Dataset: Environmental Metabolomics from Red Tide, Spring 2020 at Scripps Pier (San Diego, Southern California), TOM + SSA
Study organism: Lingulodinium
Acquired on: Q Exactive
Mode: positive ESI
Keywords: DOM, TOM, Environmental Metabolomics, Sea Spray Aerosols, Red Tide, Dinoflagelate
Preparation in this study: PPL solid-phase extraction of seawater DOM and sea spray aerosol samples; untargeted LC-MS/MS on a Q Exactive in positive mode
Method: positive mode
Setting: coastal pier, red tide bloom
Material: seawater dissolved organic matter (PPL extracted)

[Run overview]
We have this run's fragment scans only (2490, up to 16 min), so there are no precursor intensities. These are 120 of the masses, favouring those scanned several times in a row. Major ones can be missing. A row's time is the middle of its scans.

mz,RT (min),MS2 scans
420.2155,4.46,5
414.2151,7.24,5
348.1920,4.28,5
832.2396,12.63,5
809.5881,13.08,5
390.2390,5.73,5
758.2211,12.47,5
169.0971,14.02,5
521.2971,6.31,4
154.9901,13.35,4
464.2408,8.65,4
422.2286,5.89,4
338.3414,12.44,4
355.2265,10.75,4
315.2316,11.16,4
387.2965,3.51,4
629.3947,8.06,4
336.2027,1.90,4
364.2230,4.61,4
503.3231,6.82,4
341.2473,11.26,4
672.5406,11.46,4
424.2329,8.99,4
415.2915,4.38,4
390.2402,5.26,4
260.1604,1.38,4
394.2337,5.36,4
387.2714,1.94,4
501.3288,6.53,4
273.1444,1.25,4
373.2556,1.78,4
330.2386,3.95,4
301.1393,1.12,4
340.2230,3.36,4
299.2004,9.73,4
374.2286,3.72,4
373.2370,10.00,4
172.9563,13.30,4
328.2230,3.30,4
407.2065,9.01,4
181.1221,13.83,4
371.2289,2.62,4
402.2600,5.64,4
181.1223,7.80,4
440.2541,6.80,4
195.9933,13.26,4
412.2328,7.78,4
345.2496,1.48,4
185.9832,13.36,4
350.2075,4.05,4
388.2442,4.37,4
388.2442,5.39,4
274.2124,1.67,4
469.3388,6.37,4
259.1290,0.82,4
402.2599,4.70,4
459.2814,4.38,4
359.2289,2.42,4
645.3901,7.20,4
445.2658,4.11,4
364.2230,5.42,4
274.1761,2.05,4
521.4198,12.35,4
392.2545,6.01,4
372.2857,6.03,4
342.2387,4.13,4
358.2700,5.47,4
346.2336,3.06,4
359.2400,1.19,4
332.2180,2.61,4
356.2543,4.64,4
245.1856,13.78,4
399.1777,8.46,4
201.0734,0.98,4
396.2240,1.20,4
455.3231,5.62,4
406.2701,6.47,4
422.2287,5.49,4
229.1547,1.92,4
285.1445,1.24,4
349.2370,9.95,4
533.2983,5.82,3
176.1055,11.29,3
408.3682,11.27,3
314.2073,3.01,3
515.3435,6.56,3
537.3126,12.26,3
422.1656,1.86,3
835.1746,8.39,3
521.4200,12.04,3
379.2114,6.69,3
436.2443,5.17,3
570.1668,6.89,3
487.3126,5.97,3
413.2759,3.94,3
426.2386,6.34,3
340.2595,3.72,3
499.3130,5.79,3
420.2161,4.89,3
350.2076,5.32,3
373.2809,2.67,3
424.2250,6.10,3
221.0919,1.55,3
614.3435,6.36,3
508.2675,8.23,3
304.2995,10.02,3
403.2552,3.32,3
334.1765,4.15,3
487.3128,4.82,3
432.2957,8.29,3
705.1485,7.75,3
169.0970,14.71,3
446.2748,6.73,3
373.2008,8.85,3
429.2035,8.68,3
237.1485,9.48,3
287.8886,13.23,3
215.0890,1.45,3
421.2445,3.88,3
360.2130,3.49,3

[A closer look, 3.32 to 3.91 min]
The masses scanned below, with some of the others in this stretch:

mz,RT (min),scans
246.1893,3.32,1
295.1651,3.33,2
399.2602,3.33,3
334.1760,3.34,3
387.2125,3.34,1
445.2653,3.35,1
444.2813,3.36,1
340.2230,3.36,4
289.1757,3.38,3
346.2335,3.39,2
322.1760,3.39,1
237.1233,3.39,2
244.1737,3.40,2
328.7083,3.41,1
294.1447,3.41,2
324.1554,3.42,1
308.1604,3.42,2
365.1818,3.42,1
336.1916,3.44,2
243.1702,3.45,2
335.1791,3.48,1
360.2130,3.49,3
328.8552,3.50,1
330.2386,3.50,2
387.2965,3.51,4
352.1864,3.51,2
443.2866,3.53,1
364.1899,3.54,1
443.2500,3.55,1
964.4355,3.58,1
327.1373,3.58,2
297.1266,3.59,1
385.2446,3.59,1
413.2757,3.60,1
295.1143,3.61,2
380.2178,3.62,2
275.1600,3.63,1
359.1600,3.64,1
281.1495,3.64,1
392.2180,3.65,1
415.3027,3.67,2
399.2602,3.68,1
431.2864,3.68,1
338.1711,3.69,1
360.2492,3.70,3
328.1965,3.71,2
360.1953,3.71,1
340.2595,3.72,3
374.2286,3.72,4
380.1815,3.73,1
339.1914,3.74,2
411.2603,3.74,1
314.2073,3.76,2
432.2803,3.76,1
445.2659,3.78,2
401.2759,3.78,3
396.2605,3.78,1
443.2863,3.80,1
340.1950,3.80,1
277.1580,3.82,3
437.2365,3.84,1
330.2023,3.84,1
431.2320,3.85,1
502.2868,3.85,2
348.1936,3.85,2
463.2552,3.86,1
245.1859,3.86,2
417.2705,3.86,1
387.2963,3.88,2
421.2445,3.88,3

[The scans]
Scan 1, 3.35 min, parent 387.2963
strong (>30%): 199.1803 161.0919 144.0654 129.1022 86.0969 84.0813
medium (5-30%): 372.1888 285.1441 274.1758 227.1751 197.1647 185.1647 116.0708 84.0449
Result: C19H39N4O4+; most likely C19H38N4O4 as [M+H]+. No structure assigned. Confidence 0.93. Likely class: Polypeptides.
Peaks: 274.1758 C12H24N3O4+; 227.1751 C12H23N2O2+; 199.1803 C11H23N2O+; 197.1647 C11H21N2O+; 185.1647 C10H21N2O+; 161.0919 C6H13N2O3+; 144.0654 C6H10NO3+; 129.1022 C6H13N2O+; 116.0708 C5H10NO2+; 86.0969 C5H12N+; 84.0813 C5H10N+; 84.0449 C4H6NO+

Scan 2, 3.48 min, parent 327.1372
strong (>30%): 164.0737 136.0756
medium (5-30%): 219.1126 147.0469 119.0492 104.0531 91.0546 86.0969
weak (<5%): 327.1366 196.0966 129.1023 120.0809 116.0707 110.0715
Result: C15H23N2O4S+; most likely C15H22N2O4S as [M+H]+. No structure assigned. Confidence 0.98. Likely class: Carboxylic acids and derivatives.
Candidates for C15H22N2O4S [M+H]+, with the chance of each: COC(=O)C(CCSC)NC(=O)C(N)Cc1ccc(O)cc1 (in silico), p=22%; not listed, p=78%
Peaks: 327.1366 C15H23N2O4S+ precursor; 219.1126 C12H15N2O2+; 164.0737 C6H14NO2S+; 147.0469 C6H11O2S+; 136.0756 C8H10NO+; 119.0492 C8H7O+; 104.0531 C4H10NS+; 91.0546 C7H7+; 86.0969 C5H12N+

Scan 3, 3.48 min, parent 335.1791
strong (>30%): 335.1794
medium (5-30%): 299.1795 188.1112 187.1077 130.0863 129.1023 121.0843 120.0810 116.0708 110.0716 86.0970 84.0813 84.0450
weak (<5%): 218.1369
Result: Fragments with one fitting formula: 130.0863 C6H12NO2+, 129.1023 C6H13N2O+, 116.0708 C5H10NO2+, 110.0716 C5H8N3+, 86.0970 C5H12N+, 84.0813 C5H10N+, 84.0450 C4H6NO+. Commonly read as 110.0716 (histidine immonium), 86.0970 (leucine or isoleucine immonium), 84.0813 (lysine or pipecolate immonium), though other structures fit.

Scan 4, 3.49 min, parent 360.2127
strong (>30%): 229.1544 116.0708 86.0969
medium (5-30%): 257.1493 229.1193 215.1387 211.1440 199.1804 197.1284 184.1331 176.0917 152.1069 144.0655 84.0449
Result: C16H30N3O6+; most likely C16H29N3O6 as [M+H]+. No structure assigned. Confidence 0.95.
Peaks: 257.1493 C12H21N2O4+; 229.1544 C11H21N2O3+; 229.1193 C10H17N2O4+; 215.1387 C10H19N2O3+; 211.1440 C11H19N2O2+; 199.1804 C11H23N2O+; 197.1284 C10H17N2O2+; 184.1331 C10H18NO2+; 176.0917 C7H14NO4+; 152.1069 C9H14NO+; 144.0655 C6H10NO3+; 116.0708 C5H10NO2+; 86.0969 C5H12N+; 84.0449 C4H6NO+

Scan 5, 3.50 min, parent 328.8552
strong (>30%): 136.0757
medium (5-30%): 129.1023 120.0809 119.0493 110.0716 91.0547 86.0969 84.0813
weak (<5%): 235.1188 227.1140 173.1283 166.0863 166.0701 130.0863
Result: Fragments with one fitting formula: 110.0716 C5H8N3+, 91.0547 C7H7+, 86.0969 C5H12N+, 84.0813 C5H10N+. Commonly read as 86.0969 (leucine or isoleucine immonium), though other structures fit.

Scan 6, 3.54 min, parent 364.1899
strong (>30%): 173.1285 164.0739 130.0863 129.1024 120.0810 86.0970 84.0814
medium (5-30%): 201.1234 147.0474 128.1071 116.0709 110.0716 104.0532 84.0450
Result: C15H30N3O5S+; most likely C15H29N3O5S as [M+H]+. No structure assigned. Confidence 0.97.
Peaks: 201.1234 C9H17N2O3+; 173.1285 C8H17N2O2+; 164.0739 C6H14NO2S+; 147.0474 C6H11O2S+; 130.0863 C6H12NO2+; 129.1024 C6H13N2O+; 128.1071 C7H14NO+; 116.0709 C5H10NO2+; 110.0716 C5H8N3+; 104.0532 C4H10NS+; 86.0970 C5H12N+; 84.0814 C5H10N+; 84.0450 C4H6NO+

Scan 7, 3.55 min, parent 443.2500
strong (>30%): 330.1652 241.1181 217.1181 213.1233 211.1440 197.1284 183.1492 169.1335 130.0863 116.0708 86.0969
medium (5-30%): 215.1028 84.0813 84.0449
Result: Tentative composition C20H35N4O7+. Confidence 0.60.
Peaks: 241.1181 C11H17N2O4+; 217.1181 C9H17N2O4+; 215.1028 C9H15N2O4+; 213.1233 C10H17N2O3+; 211.1440 C11H19N2O2+; 197.1284 C10H17N2O2+; 183.1492 C10H19N2O+; 169.1335 C9H17N2O+; 130.0863 C6H12NO2+; 116.0708 C5H10NO2+; 86.0969 C5H12N+; 84.0813 C5H10N+; 84.0449 C4H6NO+

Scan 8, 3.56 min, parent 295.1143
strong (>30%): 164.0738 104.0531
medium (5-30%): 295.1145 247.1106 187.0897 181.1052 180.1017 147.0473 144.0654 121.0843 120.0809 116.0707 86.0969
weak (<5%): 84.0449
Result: C11H23N2O3S2+; most likely C11H22N2O3S2 as [M+H]+. No structure assigned. Confidence 0.98. Likely class: Carboxylic acids and derivatives.
Candidates for C11H22N2O3S2 [M+H]+, with the chance of each: COC(=O)C(CCSC)NC(=O)C(N)CCSC (in silico), p=19%; not listed, p=81%
Peaks: 295.1145 C11H23N2O3S2+ precursor; 247.1106 C10H19N2O3S+ (CH4S lost); 187.0897 C8H15N2OS+; 180.1017 C10H14NO2+; 164.0738 C6H14NO2S+; 147.0473 C6H11O2S+; 144.0654 C6H10NO3+; 116.0707 C5H10NO2+; 104.0531 C4H10NS+; 86.0969 C5H12N+; 84.0449 C4H6NO+

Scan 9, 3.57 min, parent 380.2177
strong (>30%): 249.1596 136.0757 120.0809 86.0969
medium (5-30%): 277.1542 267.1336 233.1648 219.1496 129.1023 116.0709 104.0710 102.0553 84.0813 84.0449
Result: [M+H]+ of C19H29N3O5; a weak lead is Leu-Thr-Phe, CC(C)CC(N)C(=O)NC(C(=O)NC(Cc1ccccc1)C(=O)O)C(C)O or something close to it. Confidence 0.50.
Peaks: 277.1542 C15H21N2O3+; 267.1336 C13H19N2O4+; 249.1596 C14H21N2O2+; 233.1648 C14H21N2O+; 219.1496 C13H19N2O+; 136.0757 C8H10NO+; 129.1023 C6H13N2O+; 116.0709 C5H10NO2+; 104.0710 C4H10NO2+; 102.0553 C4H8NO2+; 86.0969 C5H12N+; 84.0813 C5H10N+; 84.0449 C4H6NO+

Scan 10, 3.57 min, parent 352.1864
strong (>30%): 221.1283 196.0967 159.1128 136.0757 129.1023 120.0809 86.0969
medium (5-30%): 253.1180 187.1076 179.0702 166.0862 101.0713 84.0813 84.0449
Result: C17H26N3O5+; most likely C17H25N3O5 as [M+H]+. No structure assigned. Confidence 0.98.
Peaks: 253.1180 C12H17N2O4+ (C5H9NO lost); 221.1283 C12H17N2O2+; 196.0967 C10H14NO3+; 187.1076 C8H15N2O3+; 179.0702 C10H11O3+; 166.0862 C9H12NO2+; 159.1128 C7H15N2O2+; 136.0757 C8H10NO+; 129.1023 C6H13N2O+; 101.0713 C4H9N2O+; 86.0969 C5H12N+; 84.0813 C5H10N+; 84.0449 C4H6NO+

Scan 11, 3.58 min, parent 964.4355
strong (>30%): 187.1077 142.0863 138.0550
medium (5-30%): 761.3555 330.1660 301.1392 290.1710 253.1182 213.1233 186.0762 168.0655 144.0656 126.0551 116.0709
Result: C40H66N7O20+; most likely C40H65N7O20 as [M+H]+. No structure assigned. Confidence 0.91.
Peaks: 761.3555 C31H57N2O19+; 330.1660 C14H24N3O6+; 301.1392 C13H21N2O6+; 290.1710 C12H24N3O5+; 253.1182 C12H17N2O4+; 213.1233 C10H17N2O3+; 187.1077 C8H15N2O3+; 186.0762 C8H12NO4+; 168.0655 C8H10NO3+; 144.0656 C6H10NO3+; 142.0863 C7H12NO2+; 138.0550 C7H8NO2+; 126.0551 C6H8NO2+; 116.0709 C5H10NO2+

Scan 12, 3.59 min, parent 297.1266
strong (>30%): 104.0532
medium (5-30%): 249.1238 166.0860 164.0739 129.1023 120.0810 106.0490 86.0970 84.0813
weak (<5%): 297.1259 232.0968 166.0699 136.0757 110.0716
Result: [M+H]+ of C14H20N2O3S. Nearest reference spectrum H-Met-Phe-OH, CSCCC(N)C(=O)NC(Cc1ccccc1)C(=O)O; the fit is partial, so an isomer is as likely.
Peaks: 297.1259 C14H21N2O3S+ precursor; 249.1238 C13H17N2O3+ (CH4S lost); 232.0968 C13H14NO3+; 166.0860 C9H12NO2+; 104.0532 C4H10NS+; 86.0970 C5H12N+; 84.0813 C5H10N+

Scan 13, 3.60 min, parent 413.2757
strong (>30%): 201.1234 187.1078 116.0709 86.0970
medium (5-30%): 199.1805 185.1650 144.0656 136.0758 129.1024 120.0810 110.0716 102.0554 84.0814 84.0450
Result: C20H37N4O5+; most likely C20H36N4O5 as [M+H]+. No structure assigned. Confidence 0.78.
Peaks: 201.1234 C9H17N2O3+; 199.1805 C11H23N2O+; 187.1078 C8H15N2O3+; 185.1650 C10H21N2O+; 144.0656 C6H10NO3+; 136.0758 C8H10NO+; 129.1024 C6H13N2O+; 116.0709 C5H10NO2+; 110.0716 C5H8N3+; 102.0554 C4H8NO2+; 86.0970 C5H12N+; 84.0814 C5H10N+; 84.0450 C4H6NO+

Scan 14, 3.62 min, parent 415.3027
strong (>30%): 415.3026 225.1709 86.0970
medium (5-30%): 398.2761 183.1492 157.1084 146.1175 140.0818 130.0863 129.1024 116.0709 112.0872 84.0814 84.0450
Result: C19H39N6O4+; most likely C19H38N6O4 as [M+H]+. No structure assigned. Confidence 0.99. Likely class: Polypeptides.
Peaks: 415.3026 C19H39N6O4+ precursor; 398.2761 C19H36N5O4+ (NH3 lost); 225.1709 C11H21N4O+; 183.1492 C10H19N2O+; 157.1084 C6H13N4O+; 146.1175 C7H16NO2+; 140.0818 C6H10N3O+; 130.0863 C6H12NO2+; 129.1024 C6H13N2O+; 116.0709 C5H10NO2+; 112.0872 C5H10N3+; 86.0970 C5H12N+; 84.0814 C5H10N+; 84.0450 C4H6NO+

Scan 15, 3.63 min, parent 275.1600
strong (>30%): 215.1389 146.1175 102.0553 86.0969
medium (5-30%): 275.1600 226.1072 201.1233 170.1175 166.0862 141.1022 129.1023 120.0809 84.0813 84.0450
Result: C12H23N2O5+; most likely C12H22N2O5 as [M+H]+. No structure assigned. Confidence 0.97. Likely class: Carboxylic acids and derivatives.
Peaks: 275.1600 C12H23N2O5+ precursor; 226.1072 C11H16NO4+; 215.1389 C10H19N2O3+ (C2H4O2 lost); 201.1233 C9H17N2O3+ (C3H6O2 lost); 170.1175 C9H16NO2+; 166.0862 C9H12NO2+; 146.1175 C7H16NO2+; 141.1022 C7H13N2O+; 129.1023 C6H13N2O+; 102.0553 C4H8NO2+; 86.0969 C5H12N+; 84.0813 C5H10N+; 84.0450 C4H6NO+

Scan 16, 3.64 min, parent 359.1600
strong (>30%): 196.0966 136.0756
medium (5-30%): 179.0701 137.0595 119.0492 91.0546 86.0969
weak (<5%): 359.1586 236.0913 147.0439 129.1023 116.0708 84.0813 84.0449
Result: [M+H]+ of C19H22N2O5; a weak lead is COC(=O)C(Cc1ccc(O)cc1)NC(=O)C(N)Cc1ccc(O)cc1 or something close to it. Confidence 0.57. Likely class: Carboxylic acids and derivatives.
Peaks: 359.1586 C19H23N2O5+ precursor; 196.0966 C10H14NO3+; 179.0701 C10H11O3+; 137.0595 C8H9O2+; 136.0756 C8H10NO+; 129.1023 C6H13N2O+; 119.0492 C8H7O+; 91.0546 C7H7+; 86.0969 C5H12N+

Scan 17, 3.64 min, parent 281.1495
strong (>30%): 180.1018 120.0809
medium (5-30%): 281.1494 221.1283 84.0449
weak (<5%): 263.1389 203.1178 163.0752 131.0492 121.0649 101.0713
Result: C14H21N2O4+; most likely C14H20N2O4 as [M+H]+. No structure assigned. Confidence 0.98. Likely class: Carboxylic acids and derivatives.
Candidates for C14H20N2O4 [M+H]+, with the chance of each: COC(=O)C(Cc1ccccc1)NC(=O)C(N)C(C)O (in silico), p=17%; not listed, p=83%
Peaks: 281.1494 C14H21N2O4+ precursor; 221.1283 C12H17N2O2+ (C2H4O2 lost); 180.1018 C10H14NO2+; 84.0449 C4H6NO+

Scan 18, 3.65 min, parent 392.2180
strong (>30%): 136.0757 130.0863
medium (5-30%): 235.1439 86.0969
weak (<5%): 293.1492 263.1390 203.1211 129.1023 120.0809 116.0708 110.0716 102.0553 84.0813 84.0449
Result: C20H30N3O5+; most likely C20H29N3O5 as [M+H]+. No structure assigned. A better scan would help confirm this. Confidence 0.85.
Peaks: 235.1439 C13H19N2O2+; 136.0757 C8H10NO+; 130.0863 C6H12NO2+; 86.0969 C5H12N+

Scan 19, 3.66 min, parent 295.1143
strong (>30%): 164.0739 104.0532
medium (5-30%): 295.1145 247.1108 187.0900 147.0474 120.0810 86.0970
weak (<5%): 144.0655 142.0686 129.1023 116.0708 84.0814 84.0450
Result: C11H23N2O3S2+; most likely C11H22N2O3S2 as [M+H]+. No structure assigned. Confidence 0.99. Likely class: Carboxylic acids and derivatives.
Candidates for C11H22N2O3S2 [M+H]+, with the chance of each: COC(=O)C(CCSC)NC(=O)C(N)CCSC (in silico), p=19%; not listed, p=81%
Peaks: 295.1145 C11H23N2O3S2+ precursor; 247.1108 C10H19N2O3S+ (CH4S lost); 187.0900 C8H15N2OS+; 164.0739 C6H14NO2S+; 147.0474 C6H11O2S+; 129.1023 C6H13N2O+; 116.0708 C5H10NO2+; 104.0532 C4H10NS+; 86.0970 C5H12N+; 84.0814 C5H10N+

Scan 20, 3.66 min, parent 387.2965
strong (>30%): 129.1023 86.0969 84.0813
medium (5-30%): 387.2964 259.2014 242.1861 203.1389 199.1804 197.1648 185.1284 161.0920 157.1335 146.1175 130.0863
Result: C19H39N4O4+; most likely C19H38N4O4 as [M+H]+. No structure assigned. Confidence 0.97. Likely class: Polypeptides.
Peaks: 387.2964 C19H39N4O4+ precursor; 259.2014 C13H27N2O3+; 242.1861 C12H24N3O2+; 203.1389 C9H19N2O3+; 199.1804 C11H23N2O+; 197.1648 C11H21N2O+; 185.1284 C9H17N2O2+; 161.0920 C6H13N2O3+; 157.1335 C8H17N2O+; 146.1175 C7H16NO2+; 130.0863 C6H12NO2+; 129.1023 C6H13N2O+; 86.0969 C5H12N+; 84.0813 C5H10N+

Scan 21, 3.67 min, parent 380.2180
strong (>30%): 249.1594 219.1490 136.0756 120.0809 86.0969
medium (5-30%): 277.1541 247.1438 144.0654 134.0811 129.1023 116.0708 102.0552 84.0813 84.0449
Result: C19H30N3O5+; most likely C19H29N3O5 as [M+H]+. No structure assigned. Confidence 0.97.
Peaks: 249.1594 C14H21N2O2+; 247.1438 C14H19N2O2+; 219.1490 C13H19N2O+; 144.0654 C6H10NO3+; 136.0756 C8H10NO+; 134.0811 C5H12NO3+; 129.1023 C6H13N2O+; 116.0708 C5H10NO2+; 102.0552 C4H8NO2+; 86.0969 C5H12N+; 84.0813 C5H10N+; 84.0449 C4H6NO+

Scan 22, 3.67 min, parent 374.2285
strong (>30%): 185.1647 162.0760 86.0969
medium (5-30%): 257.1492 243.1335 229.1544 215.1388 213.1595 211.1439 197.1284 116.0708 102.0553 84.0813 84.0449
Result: C17H32N3O6+; most likely C17H31N3O6 as [M+H]+. No structure assigned. Confidence 0.99.
Peaks: 257.1492 C12H21N2O4+; 243.1335 C11H19N2O4+; 229.1544 C11H21N2O3+; 215.1388 C10H19N2O3+; 213.1595 C11H21N2O2+; 211.1439 C11H19N2O2+; 197.1284 C10H17N2O2+; 185.1647 C10H21N2O+; 162.0760 C6H12NO4+; 116.0708 C5H10NO2+; 102.0553 C4H8NO2+; 86.0969 C5H12N+; 84.0813 C5H10N+; 84.0449 C4H6NO+

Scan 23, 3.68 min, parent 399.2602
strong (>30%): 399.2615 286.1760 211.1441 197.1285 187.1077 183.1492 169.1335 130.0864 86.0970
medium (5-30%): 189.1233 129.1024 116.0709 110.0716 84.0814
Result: C19H35N4O5+; most likely C19H34N4O5 as [M+H]+. No structure assigned. Confidence 0.93.
Peaks: 399.2615 C19H35N4O5+ precursor; 286.1760 C13H24N3O4+; 211.1441 C11H19N2O2+; 197.1285 C10H17N2O2+; 189.1233 C8H17N2O3+; 187.1077 C8H15N2O3+; 183.1492 C10H19N2O+; 169.1335 C9H17N2O+; 130.0864 C6H12NO2+; 129.1024 C6H13N2O+; 116.0709 C5H10NO2+; 110.0716 C5H8N3+; 86.0970 C5H12N+; 84.0814 C5H10N+

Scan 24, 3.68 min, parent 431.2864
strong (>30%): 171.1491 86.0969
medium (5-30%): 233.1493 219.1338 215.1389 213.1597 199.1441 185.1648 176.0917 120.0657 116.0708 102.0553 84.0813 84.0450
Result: Tentative composition C20H39N4O6+. Confidence 0.63.
Peaks: 233.1493 C10H21N2O4+; 219.1338 C9H19N2O4+; 215.1389 C10H19N2O3+; 213.1597 C11H21N2O2+; 199.1441 C10H19N2O2+; 185.1648 C10H21N2O+; 176.0917 C7H14NO4+; 171.1491 C9H19N2O+; 116.0708 C5H10NO2+; 102.0553 C4H8NO2+; 86.0969 C5H12N+; 84.0813 C5H10N+; 84.0450 C4H6NO+

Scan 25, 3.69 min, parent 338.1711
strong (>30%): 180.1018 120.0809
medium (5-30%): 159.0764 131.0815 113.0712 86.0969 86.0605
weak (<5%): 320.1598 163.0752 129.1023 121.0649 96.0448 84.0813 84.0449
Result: C16H24N3O5+; most likely C16H23N3O5 as [M+H]+. No structure assigned. Confidence 0.99.
Peaks: 180.1018 C10H14NO2+; 163.0752 C10H11O2+; 159.0764 C6H11N2O3+; 131.0815 C5H11N2O2+; 129.1023 C6H13N2O+; 113.0712 C5H9N2O+; 86.0969 C5H12N+; 86.0605 C4H8NO+; 84.0813 C5H10N+; 84.0449 C4H6NO+

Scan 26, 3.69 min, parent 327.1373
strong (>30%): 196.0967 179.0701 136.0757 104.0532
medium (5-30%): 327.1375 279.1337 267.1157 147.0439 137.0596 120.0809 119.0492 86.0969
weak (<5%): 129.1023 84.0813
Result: C15H23N2O4S+; most likely C15H22N2O4S as [M+H]+. No structure assigned. Confidence 1.00. Likely class: Carboxylic acids and derivatives.
Candidates for C15H22N2O4S [M+H]+, with the chance of each: COC(=O)C(Cc1ccc(O)cc1)NC(=O)C(N)CCSC (in silico), p=18%; not listed, p=82%
Peaks: 327.1375 C15H23N2O4S+ precursor; 279.1337 C14H19N2O4+ (CH4S lost); 267.1157 C13H19N2O2S+ (C2H4O2 lost); 196.0967 C10H14NO3+; 179.0701 C10H11O3+; 147.0439 C9H7O2+; 137.0596 C8H9O2+; 136.0757 C8H10NO+; 129.1023 C6H13N2O+; 119.0492 C8H7O+; 104.0532 C4H10NS+; 86.0969 C5H12N+; 84.0813 C5H10N+

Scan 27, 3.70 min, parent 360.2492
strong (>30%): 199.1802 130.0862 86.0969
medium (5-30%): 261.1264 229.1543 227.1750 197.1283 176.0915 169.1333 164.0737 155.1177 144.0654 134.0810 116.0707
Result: C17H34N3O5+; most likely C17H33N3O5 as [M+H]+. No structure assigned. Confidence 0.99.
Peaks: 229.1543 C11H21N2O3+; 227.1750 C12H23N2O2+; 199.1802 C11H23N2O+; 197.1283 C10H17N2O2+; 176.0915 C7H14NO4+; 169.1333 C9H17N2O+; 155.1177 C8H15N2O+; 144.0654 C6H10NO3+; 134.0810 C5H12NO3+; 130.0862 C6H12NO2+; 116.0707 C5H10NO2+; 86.0969 C5H12N+

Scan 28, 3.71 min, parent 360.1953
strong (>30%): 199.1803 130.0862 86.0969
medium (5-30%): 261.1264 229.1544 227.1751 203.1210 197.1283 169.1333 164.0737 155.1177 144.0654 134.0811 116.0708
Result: C16H30N3O4S+; most likely C16H29N3O4S as [M+H]+. No structure assigned. Confidence 0.90. Likely class: Carboxylic acids and derivatives. A better scan would help confirm this.
Peaks: 261.1264 C11H21N2O3S+ (C5H9NO lost); 229.1544 C11H21N2O3+; 227.1751 C12H23N2O2+; 203.1210 C9H19N2OS+; 199.1803 C11H23N2O+; 197.1283 C10H17N2O2+; 169.1333 C9H17N2O+; 164.0737 C6H14NO2S+; 155.1177 C8H15N2O+; 144.0654 C6H10NO3+; 134.0811 C5H12NO3+; 130.0862 C6H12NO2+; 116.0708 C5H10NO2+; 86.0969 C5H12N+

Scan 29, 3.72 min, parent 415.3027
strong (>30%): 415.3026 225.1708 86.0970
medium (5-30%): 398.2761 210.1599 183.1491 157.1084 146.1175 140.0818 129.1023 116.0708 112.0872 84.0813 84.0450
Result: C19H39N6O4+; most likely C19H38N6O4 as [M+H]+. No structure assigned. Confidence 0.99. Likely class: Polypeptides.
Peaks: 415.3026 C19H39N6O4+ precursor; 398.2761 C19H36N5O4+ (NH3 lost); 225.1708 C11H21N4O+; 210.1599 C11H20N3O+; 183.1491 C10H19N2O+; 157.1084 C6H13N4O+; 146.1175 C7H16NO2+; 140.0818 C6H10N3O+; 129.1023 C6H13N2O+; 116.0708 C5H10NO2+; 112.0872 C5H10N3+; 86.0970 C5H12N+; 84.0813 C5H10N+; 84.0450 C4H6NO+

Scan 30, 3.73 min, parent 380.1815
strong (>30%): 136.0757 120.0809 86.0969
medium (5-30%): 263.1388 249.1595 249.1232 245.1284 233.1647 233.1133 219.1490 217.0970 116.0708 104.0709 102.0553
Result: C18H26N3O6+; most likely C18H25N3O6 as [M+H]+. No structure assigned. Confidence 0.98.
Peaks: 263.1388 C14H19N2O3+; 249.1595 C14H21N2O2+; 249.1232 C13H17N2O3+; 245.1284 C14H17N2O2+; 233.1647 C14H21N2O+; 233.1133 C9H17N2O5+; 219.1490 C13H19N2O+; 217.0970 C12H13N2O2+; 136.0757 C8H10NO+; 116.0708 C5H10NO2+; 104.0709 C4H10NO2+; 102.0553 C4H8NO2+; 86.0969 C5H12N+

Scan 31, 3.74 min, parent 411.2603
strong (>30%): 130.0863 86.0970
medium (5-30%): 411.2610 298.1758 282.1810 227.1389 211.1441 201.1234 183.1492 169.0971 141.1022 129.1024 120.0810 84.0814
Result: Tentative composition C20H35N4O5+. Confidence 0.57.
Peaks: 411.2610 C20H35N4O5+ precursor; 298.1758 C14H24N3O4+; 282.1810 C14H24N3O3+; 227.1389 C11H19N2O3+; 211.1441 C11H19N2O2+; 201.1234 C9H17N2O3+; 183.1492 C10H19N2O+; 169.0971 C8H13N2O2+; 141.1022 C7H13N2O+; 130.0863 C6H12NO2+; 129.1024 C6H13N2O+; 86.0970 C5H12N+; 84.0814 C5H10N+

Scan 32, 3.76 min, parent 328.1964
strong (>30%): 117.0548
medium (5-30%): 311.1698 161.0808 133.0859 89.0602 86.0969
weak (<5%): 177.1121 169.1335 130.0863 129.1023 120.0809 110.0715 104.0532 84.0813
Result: Ion formula C13H30NO8+; adduct and structure open. Confidence 0.99. Likely class: Carboxylic acids and derivatives.
Peaks: 311.1698 C13H27O8+ (NH3 lost); 177.1121 C8H17O4+; 161.0808 C7H13O4+; 133.0859 C6H13O3+; 117.0548 C5H9O3+; 89.0602 C4H9O2+

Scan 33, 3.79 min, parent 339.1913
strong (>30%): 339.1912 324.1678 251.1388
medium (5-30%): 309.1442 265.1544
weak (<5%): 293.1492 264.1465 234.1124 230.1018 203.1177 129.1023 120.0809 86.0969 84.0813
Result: Tentative composition C17H27N2O5+. Confidence 0.79.
Peaks: 339.1912 C17H27N2O5+ precursor; 324.1678 C16H24N2O5+•; 309.1442 C15H21N2O5+ (C2H6 lost); 293.1492 C15H21N2O4+ (C2H6O lost); 265.1544 C14H21N2O3+ (C3H6O2 lost); 251.1388 C13H19N2O3+ (C4H8O2 lost); 86.0969 C5H12N+

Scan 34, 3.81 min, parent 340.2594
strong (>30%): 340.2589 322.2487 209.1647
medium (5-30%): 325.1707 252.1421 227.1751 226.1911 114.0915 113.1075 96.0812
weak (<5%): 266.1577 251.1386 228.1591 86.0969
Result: Likely O=C1CCCCCNC(=O)CCCCCNC(=O)CCCCCN1 (C18H33N3O3, [M+H]+). Confidence 0.74.
Candidates for C18H33N3O3 [M+H]+, with the chance of each: O=C1CCCCCNC(=O)CCCCCNC(=O)CCCCCN1, p=74%; not listed, p=26%
Peaks: 340.2589 C18H34N3O3+ precursor; 322.2487 C18H32N3O2+ (H2O lost); 227.1751 C12H23N2O2+; 226.1911 C12H24N3O+; 209.1647 C12H21N2O+; 114.0915 C6H12NO+; 113.1075 C6H13N2+; 96.0812 C6H10N+; 86.0969 C5H12N+

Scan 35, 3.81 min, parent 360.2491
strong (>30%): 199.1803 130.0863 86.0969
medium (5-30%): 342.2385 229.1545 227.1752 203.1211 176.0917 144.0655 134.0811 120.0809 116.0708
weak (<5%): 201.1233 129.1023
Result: C17H34N3O5+; most likely C17H33N3O5 as [M+H]+. No structure assigned. Confidence 0.99.
Peaks: 342.2385 C17H32N3O4+ (H2O lost); 229.1545 C11H21N2O3+; 227.1752 C12H23N2O2+; 201.1233 C9H17N2O3+; 199.1803 C11H23N2O+; 176.0917 C7H14NO4+; 144.0655 C6H10NO3+; 134.0811 C5H12NO3+; 130.0863 C6H12NO2+; 129.1023 C6H13N2O+; 116.0708 C5H10NO2+; 86.0969 C5H12N+

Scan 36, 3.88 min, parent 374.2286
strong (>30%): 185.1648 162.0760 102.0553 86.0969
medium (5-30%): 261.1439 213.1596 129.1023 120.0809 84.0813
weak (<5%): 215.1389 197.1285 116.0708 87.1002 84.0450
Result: C17H32N3O6+; most likely C17H31N3O6 as [M+H]+. No structure assigned. Confidence 0.98.
Peaks: 213.1596 C11H21N2O2+; 185.1648 C10H21N2O+; 162.0760 C6H12NO4+; 129.1023 C6H13N2O+; 102.0553 C4H8NO2+; 86.0969 C5H12N+; 84.0813 C5H10N+; 84.0450 C4H6NO+

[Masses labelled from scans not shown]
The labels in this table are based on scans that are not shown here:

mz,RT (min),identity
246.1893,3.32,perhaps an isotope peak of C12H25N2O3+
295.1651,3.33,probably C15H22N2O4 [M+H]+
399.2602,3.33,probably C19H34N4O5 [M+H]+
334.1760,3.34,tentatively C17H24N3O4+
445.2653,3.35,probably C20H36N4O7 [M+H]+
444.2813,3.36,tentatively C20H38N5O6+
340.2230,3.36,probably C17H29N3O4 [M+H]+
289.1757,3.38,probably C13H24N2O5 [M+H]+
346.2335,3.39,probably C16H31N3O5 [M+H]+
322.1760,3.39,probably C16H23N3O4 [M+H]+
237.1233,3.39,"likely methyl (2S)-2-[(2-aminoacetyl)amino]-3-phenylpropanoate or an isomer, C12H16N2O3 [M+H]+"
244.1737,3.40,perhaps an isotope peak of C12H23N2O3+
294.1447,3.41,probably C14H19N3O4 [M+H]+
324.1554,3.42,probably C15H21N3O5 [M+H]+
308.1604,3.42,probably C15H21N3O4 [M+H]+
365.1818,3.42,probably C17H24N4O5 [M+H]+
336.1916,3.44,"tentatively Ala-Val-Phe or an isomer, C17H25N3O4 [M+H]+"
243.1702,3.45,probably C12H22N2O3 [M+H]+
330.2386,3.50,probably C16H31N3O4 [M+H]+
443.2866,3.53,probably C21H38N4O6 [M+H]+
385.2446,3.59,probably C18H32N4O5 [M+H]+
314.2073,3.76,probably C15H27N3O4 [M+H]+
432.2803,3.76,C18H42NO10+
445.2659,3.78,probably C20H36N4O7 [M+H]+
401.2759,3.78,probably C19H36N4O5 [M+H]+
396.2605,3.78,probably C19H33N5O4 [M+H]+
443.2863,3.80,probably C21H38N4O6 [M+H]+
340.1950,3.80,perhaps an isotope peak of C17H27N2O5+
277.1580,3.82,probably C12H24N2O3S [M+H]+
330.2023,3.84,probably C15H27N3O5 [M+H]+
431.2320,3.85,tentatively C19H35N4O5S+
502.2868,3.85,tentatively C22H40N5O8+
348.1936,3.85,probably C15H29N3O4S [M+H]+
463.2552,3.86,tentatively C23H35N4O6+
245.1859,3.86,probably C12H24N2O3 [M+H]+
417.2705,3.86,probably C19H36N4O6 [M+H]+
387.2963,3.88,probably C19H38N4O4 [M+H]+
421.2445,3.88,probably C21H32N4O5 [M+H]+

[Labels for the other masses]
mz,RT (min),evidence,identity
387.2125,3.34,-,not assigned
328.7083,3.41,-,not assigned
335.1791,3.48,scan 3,not assigned
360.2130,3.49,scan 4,probably C16H29N3O6 [M+H]+
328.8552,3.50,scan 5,not assigned
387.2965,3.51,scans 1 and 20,probably C19H38N4O4 [M+H]+
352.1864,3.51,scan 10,probably C17H25N3O5 [M+H]+
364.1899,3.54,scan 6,probably C15H29N3O5S [M+H]+
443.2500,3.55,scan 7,tentatively C20H35N4O7+
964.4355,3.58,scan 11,probably C40H65N7O20 [M+H]+
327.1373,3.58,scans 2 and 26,probably C15H22N2O4S [M+H]+
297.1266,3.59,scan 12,"tentatively H-Met-Phe-OH or an isomer, C14H20N2O3S [M+H]+"
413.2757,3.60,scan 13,probably C20H36N4O5 [M+H]+
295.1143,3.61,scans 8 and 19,probably C11H22N2O3S2 [M+H]+
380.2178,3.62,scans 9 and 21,"tentatively Leu-Thr-Phe or an isomer, C19H29N3O5 [M+H]+"
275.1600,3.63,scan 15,probably C12H22N2O5 [M+H]+
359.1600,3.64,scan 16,"tentatively COC(=O)C(Cc1ccc(O)cc1)NC(=O)C(N)Cc1ccc(O)cc1 or an isomer, C19H22N2O5 [M+H]+"
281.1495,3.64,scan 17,probably C14H20N2O4 [M+H]+
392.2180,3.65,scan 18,probably C20H29N3O5 [M+H]+
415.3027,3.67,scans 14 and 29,probably C19H38N6O4 [M+H]+
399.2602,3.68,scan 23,probably C19H34N4O5 [M+H]+
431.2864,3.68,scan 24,tentatively C20H39N4O6+
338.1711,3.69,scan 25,probably C16H23N3O5 [M+H]+
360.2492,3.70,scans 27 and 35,probably C17H33N3O5 [M+H]+
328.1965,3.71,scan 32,C13H30NO8+
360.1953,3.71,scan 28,probably C16H29N3O4S [M+H]+
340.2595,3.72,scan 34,"likely O=C1CCCCCNC(=O)CCCCCNC(=O)CCCCCN1, C18H33N3O3 [M+H]+, usually a lab contaminant"
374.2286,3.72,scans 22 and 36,probably C17H31N3O6 [M+H]+
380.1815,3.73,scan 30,probably C18H25N3O6 [M+H]+
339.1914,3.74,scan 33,tentatively C17H27N2O5+
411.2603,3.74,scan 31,tentatively C20H35N4O5+
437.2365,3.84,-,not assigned